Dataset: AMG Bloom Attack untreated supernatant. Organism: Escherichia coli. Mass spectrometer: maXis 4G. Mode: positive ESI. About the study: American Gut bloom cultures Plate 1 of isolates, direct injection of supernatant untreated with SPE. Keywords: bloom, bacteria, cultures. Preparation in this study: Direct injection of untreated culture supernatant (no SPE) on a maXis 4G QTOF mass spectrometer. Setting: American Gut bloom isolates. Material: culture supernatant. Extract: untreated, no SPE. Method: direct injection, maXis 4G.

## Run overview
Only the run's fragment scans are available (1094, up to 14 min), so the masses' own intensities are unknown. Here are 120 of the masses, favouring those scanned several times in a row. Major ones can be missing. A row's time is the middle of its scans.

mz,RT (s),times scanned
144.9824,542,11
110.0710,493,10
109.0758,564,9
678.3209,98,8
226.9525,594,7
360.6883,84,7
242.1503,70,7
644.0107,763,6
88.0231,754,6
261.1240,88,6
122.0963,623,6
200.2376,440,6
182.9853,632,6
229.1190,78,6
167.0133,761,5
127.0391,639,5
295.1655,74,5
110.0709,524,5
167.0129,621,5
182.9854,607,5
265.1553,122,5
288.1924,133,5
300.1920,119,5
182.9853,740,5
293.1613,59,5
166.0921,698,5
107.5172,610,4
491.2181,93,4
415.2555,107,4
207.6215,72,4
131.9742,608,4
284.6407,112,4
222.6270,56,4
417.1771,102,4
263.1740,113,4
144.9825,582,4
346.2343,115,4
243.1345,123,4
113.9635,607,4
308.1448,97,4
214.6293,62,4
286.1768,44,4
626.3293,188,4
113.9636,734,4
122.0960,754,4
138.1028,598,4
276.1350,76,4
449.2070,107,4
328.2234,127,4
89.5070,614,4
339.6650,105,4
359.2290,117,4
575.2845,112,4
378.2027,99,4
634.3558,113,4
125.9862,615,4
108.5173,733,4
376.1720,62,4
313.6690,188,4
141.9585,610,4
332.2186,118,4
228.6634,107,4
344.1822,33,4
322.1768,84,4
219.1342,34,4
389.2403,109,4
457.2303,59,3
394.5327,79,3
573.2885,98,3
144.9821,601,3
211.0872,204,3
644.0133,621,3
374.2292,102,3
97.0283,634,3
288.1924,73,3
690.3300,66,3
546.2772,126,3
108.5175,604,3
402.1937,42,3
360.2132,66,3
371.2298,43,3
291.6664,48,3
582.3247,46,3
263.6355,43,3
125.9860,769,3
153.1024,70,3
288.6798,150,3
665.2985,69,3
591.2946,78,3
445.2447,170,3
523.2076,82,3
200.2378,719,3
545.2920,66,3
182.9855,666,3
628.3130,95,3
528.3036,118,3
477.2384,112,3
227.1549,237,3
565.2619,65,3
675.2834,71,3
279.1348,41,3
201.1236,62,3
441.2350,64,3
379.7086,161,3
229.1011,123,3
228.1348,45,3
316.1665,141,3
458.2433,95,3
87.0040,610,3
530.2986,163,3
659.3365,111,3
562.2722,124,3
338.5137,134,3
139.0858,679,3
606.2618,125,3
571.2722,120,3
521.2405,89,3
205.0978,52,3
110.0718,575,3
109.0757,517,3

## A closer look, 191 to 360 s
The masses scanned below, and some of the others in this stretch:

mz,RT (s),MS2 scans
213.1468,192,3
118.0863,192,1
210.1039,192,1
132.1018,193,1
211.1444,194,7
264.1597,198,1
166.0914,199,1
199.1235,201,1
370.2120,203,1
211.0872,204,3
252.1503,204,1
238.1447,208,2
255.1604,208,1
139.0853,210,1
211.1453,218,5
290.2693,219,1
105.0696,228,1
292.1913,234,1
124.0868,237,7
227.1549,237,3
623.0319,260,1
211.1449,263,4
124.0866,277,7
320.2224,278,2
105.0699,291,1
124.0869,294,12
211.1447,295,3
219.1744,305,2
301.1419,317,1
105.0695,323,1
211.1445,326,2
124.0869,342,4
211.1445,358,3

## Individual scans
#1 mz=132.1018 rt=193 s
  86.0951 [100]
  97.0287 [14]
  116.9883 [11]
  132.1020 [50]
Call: Tentative composition C6H14NO2+. A better scan would help confirm this.

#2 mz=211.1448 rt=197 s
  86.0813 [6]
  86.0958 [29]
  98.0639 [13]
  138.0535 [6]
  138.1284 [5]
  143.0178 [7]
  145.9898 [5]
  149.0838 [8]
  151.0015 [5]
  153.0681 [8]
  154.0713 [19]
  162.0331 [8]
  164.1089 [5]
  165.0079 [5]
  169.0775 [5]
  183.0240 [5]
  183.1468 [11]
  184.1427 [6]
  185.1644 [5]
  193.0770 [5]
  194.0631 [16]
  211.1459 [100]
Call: By mass alone: 138.1284 C9H16N+, 86.0958 C5H12N+. Often a marker: 86.0958 (leucine or isoleucine immonium); isomers are possible.

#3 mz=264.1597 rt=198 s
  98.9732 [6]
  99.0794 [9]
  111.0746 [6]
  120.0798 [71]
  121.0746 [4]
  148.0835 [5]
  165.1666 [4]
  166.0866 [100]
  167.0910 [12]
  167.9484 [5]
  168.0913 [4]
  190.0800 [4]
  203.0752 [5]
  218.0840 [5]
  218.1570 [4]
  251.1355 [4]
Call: Tentatively Phe-C6:0, CCCCCC(=O)NC(Cc1ccccc1)C(=O)O or a related isomer (C15H21NO3, [M+H]+). A better scan would help confirm this. (p = 0.64).
Annotated peaks: 166.0866: C9H12NO2+ (C6H10O lost); 120.0798: C8H10N+; 99.0794: C6H11O+
Possible structures for C15H21NO3 [M+H]+ (probability): Phe-C6:0, CCCCCC(=O)NC(Cc1ccccc1)C(=O)O: 0.38; 2-(4-methylpentanoylamino)-3-phenylpropanoic acid, CC(C)CCC(=O)NC(Cc1ccccc1)C(=O)O: 0.19; other: 0.43

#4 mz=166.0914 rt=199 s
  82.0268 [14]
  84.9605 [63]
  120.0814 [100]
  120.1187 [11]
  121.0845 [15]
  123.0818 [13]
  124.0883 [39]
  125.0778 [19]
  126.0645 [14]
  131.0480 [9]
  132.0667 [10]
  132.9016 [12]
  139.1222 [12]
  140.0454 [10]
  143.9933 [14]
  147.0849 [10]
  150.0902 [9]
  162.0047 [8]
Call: Unassigned.

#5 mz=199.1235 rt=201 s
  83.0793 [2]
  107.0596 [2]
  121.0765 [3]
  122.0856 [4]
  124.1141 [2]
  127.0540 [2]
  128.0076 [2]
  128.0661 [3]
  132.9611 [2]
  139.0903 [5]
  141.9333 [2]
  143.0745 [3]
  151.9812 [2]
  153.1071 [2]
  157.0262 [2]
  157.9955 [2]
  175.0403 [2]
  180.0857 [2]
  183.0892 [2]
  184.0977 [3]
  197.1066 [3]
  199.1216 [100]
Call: Likely formula C13H14N2 ([M+H]+, ion C13H15N2+).

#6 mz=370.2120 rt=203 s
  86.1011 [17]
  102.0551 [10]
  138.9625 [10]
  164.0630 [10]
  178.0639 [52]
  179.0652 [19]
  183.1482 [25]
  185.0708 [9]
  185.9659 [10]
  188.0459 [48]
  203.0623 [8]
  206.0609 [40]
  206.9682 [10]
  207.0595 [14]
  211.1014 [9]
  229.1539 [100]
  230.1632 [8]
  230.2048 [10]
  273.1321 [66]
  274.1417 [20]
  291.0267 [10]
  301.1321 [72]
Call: By mass alone: 102.0551 C4H8NO2+.

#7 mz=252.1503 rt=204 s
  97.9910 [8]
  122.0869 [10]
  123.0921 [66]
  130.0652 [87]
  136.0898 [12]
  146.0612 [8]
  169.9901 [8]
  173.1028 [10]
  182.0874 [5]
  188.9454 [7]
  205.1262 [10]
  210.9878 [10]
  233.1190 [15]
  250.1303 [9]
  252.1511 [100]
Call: Likely formula C16H17N3 ([M+H]+, ion C16H18N3+). A better scan would help confirm this. (p = 0.82).
Annotated peaks: 252.1511: C16H18N3+ (precursor); 130.0652: C9H8N+; 123.0921: C7H11N2+

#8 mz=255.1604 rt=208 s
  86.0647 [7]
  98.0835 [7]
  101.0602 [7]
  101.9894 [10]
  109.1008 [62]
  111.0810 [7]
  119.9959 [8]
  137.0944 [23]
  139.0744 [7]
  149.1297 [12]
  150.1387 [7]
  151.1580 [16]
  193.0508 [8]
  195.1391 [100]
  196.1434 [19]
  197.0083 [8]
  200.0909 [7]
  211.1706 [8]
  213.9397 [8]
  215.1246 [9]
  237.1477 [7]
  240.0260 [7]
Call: Tentative composition C14H23O4+. (p = 0.83).
Annotated peaks: 237.1477: C14H21O3+ (H2O lost); 195.1391: C12H19O2+ (C2H4O2 lost); 139.0744: C8H11O2+; 111.0810: C7H11O+; 109.1008: C8H13+; 101.0602: C5H9O2+

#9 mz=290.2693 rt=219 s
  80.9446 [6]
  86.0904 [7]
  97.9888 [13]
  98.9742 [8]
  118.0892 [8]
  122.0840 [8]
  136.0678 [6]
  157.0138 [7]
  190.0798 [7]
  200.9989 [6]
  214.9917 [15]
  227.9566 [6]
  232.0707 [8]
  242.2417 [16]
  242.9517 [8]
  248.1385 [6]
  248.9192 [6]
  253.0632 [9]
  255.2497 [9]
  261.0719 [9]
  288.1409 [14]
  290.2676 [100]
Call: Tentative composition C16H36NO3+. A better scan would help confirm this.

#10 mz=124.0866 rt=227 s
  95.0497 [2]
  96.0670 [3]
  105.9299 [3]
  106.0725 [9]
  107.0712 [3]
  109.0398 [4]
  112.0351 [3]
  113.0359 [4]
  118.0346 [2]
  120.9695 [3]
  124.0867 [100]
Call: Tentative composition C6H10N3+. A better scan would help confirm this.

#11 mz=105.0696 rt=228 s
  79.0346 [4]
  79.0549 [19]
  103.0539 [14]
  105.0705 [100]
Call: Tentative composition C8H9+. (p = 0.82).
Annotated peaks: 105.0705: C8H9+ (precursor); 79.0549: C6H7+ (C2H2 lost)
Possible structures for C8H10O [M+H-H2O]+ (probability): 1-Phenylethanol, CC(O)c1ccccc1: 0.12; 2-Methylbenzyl alcohol, Cc1ccccc1CO: 0.08; 1-ethenylcyclohexa-2,4-dien-1-ol, C=CC1(O)C=CC=CC1: 0.08; 4-Methylbenzyl alcohol, Cc1ccc(CO)cc1: 0.04; other: 0.68

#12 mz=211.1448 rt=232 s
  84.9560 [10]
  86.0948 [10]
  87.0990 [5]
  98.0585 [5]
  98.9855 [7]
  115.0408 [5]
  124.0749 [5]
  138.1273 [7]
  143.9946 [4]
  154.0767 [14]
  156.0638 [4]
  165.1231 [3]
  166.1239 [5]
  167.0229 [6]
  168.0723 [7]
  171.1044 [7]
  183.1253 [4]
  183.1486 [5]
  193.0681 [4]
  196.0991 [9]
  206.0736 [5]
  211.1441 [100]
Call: Likely formula C11H18N2O2 ([M+H]+, ion C11H19N2O2+).

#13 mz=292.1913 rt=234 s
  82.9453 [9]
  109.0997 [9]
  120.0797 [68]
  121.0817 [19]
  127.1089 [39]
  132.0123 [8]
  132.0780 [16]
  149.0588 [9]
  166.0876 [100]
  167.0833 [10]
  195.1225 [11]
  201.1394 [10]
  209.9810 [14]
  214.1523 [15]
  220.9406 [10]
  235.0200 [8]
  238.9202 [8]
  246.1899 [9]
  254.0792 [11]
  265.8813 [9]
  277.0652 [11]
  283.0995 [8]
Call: Likely formula C17H25NO3 ([M+H]+, ion C17H26NO3+).

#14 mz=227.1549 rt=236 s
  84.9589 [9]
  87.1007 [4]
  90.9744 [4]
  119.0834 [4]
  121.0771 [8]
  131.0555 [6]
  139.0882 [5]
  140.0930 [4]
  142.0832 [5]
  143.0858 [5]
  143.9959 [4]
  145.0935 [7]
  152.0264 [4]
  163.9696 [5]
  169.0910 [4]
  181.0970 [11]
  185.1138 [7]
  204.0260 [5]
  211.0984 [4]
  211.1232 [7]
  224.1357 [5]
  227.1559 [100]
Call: By mass alone: 143.0858 C11H11+.

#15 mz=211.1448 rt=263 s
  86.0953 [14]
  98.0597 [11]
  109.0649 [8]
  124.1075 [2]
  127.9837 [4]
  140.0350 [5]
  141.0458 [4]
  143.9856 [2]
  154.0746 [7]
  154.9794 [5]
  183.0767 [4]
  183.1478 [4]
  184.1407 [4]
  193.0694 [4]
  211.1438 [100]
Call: Likely formula C11H18N2O2 ([M+H]+, ion C11H19N2O2+).

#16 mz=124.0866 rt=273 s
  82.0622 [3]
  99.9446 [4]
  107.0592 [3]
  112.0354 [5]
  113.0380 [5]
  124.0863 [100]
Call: Tentative composition C6H10N3+.

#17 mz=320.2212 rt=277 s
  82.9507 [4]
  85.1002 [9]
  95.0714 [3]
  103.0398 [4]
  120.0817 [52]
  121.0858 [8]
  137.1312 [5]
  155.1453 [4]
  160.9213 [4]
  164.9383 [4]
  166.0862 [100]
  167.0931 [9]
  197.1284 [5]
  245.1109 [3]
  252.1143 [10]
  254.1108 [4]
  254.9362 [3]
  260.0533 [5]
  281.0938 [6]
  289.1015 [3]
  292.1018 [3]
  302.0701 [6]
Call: Likely formula C19H29NO3 ([M+H]+, ion C19H30NO3+). (p = 0.86). Likely class: Carboxylic acids and derivatives. A better scan would help confirm this.
Annotated peaks: 166.0862: C9H12NO2+; 120.0817: C8H10N+; 85.1002: C6H13+
Possible structures for C19H29NO3 [M+H]+ (probability): Phe-C10:0, CCCCCCCCCC(=O)NC(Cc1ccccc1)C(=O)O: 0.29; other: 0.71

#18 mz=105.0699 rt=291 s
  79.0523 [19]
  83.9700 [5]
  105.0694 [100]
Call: Composition C8H9+; not identified further. A better scan would help confirm this.

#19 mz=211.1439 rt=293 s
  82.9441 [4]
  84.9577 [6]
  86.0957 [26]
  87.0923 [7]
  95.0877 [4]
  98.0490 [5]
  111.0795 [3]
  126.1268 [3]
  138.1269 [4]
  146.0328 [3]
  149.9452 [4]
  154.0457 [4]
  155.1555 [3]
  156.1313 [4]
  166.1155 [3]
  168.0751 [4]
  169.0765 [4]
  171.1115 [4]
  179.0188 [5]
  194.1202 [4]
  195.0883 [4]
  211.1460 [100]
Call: Tentative formulas, best first: C11H19N2O2+, score 0.51. If C11H19N2O2+: assigned ions: 138.1269 C9H16N+, 126.1268 C8H16N+, 111.0795 C7H11O+, 87.0923 C4H11N2+, 86.0957 C5H12N+.

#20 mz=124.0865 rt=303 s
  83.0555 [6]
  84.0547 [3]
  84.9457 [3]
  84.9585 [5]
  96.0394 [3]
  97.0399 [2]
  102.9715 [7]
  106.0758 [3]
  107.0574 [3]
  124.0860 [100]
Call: Tentative composition C6H10N3+. A better scan would help confirm this.

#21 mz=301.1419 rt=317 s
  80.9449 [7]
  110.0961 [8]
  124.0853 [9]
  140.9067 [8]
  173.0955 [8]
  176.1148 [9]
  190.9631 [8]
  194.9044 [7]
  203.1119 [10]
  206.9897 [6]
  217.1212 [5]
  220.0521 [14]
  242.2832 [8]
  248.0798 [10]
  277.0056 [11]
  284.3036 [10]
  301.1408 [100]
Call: Tentative composition C16H22NaO4+. A better scan would help confirm this.

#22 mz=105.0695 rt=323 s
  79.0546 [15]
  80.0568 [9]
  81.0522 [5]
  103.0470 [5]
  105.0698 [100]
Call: Composition C8H9+; not identified further. A better scan would help confirm this.

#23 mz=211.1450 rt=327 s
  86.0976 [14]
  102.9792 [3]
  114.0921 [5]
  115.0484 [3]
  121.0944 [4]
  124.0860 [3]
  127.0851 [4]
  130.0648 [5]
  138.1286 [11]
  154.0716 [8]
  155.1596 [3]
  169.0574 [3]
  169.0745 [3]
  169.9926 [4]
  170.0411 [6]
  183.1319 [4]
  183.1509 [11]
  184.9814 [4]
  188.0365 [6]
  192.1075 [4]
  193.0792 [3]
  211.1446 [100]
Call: Composition C11H19N2O2+; not identified further.

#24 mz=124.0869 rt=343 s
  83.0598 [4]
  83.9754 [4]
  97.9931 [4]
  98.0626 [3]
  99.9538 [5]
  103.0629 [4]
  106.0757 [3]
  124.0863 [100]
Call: Composition C6H10N3+; not identified further. A better scan would help confirm this.

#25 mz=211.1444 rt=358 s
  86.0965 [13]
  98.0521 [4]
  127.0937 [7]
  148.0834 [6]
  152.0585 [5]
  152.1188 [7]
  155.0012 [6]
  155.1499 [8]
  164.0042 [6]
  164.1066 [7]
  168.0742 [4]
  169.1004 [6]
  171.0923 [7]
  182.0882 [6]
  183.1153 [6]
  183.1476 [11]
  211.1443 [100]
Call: Likely formula C11H18N2O2 ([M+H]+, ion C11H19N2O2+).

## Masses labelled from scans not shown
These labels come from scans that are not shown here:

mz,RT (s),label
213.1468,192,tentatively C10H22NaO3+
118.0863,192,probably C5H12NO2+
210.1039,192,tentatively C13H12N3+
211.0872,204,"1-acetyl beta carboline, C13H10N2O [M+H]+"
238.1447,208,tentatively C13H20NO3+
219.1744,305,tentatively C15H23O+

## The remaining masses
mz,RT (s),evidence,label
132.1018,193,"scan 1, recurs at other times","tentatively C6H14NO2+ (perhaps background, or a peak's tail)"
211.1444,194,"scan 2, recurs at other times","unlabelled (perhaps background, or a peak's tail)"
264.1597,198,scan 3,"tentatively Phe-C6:0 or an isomer, C15H21NO3 [M+H]+"
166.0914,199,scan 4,unlabelled
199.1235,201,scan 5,probably C13H14N2 [M+H]+
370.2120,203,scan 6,unlabelled
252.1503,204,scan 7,probably C16H17N3 [M+H]+
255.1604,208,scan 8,tentatively C14H23O4+
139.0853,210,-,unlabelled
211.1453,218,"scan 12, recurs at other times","probably C11H18N2O2 [M+H]+ (perhaps background, or a peak's tail)"
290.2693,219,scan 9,tentatively C16H36NO3+
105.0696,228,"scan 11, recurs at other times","tentatively C8H9+ (perhaps background, or a peak's tail)"
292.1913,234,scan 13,probably C17H25NO3 [M+H]+
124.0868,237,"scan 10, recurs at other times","tentatively C6H10N3+ (perhaps background, or a peak's tail)"
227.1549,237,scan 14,unlabelled
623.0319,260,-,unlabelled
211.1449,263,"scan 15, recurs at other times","probably C11H18N2O2 [M+H]+ (perhaps background, or a peak's tail)"
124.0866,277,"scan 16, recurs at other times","tentatively C6H10N3+ (perhaps background, or a peak's tail)"
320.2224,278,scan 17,probably C19H29NO3 [M+H]+
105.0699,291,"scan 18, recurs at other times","probably C8H9+ (perhaps background, or a peak's tail)"
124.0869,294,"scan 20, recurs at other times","tentatively C6H10N3+ (perhaps background, or a peak's tail)"
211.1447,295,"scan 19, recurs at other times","unlabelled (perhaps background, or a peak's tail)"
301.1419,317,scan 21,tentatively C16H22NaO4+
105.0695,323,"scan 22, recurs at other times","probably C8H9+ (perhaps background, or a peak's tail)"
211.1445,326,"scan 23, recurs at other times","probably C11H19N2O2+ (perhaps background, or a peak's tail)"
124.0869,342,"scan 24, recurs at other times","probably C6H10N3+ (perhaps background, or a peak's tail)"
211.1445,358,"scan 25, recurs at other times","probably C11H18N2O2 [M+H]+ (perhaps background, or a peak's tail)"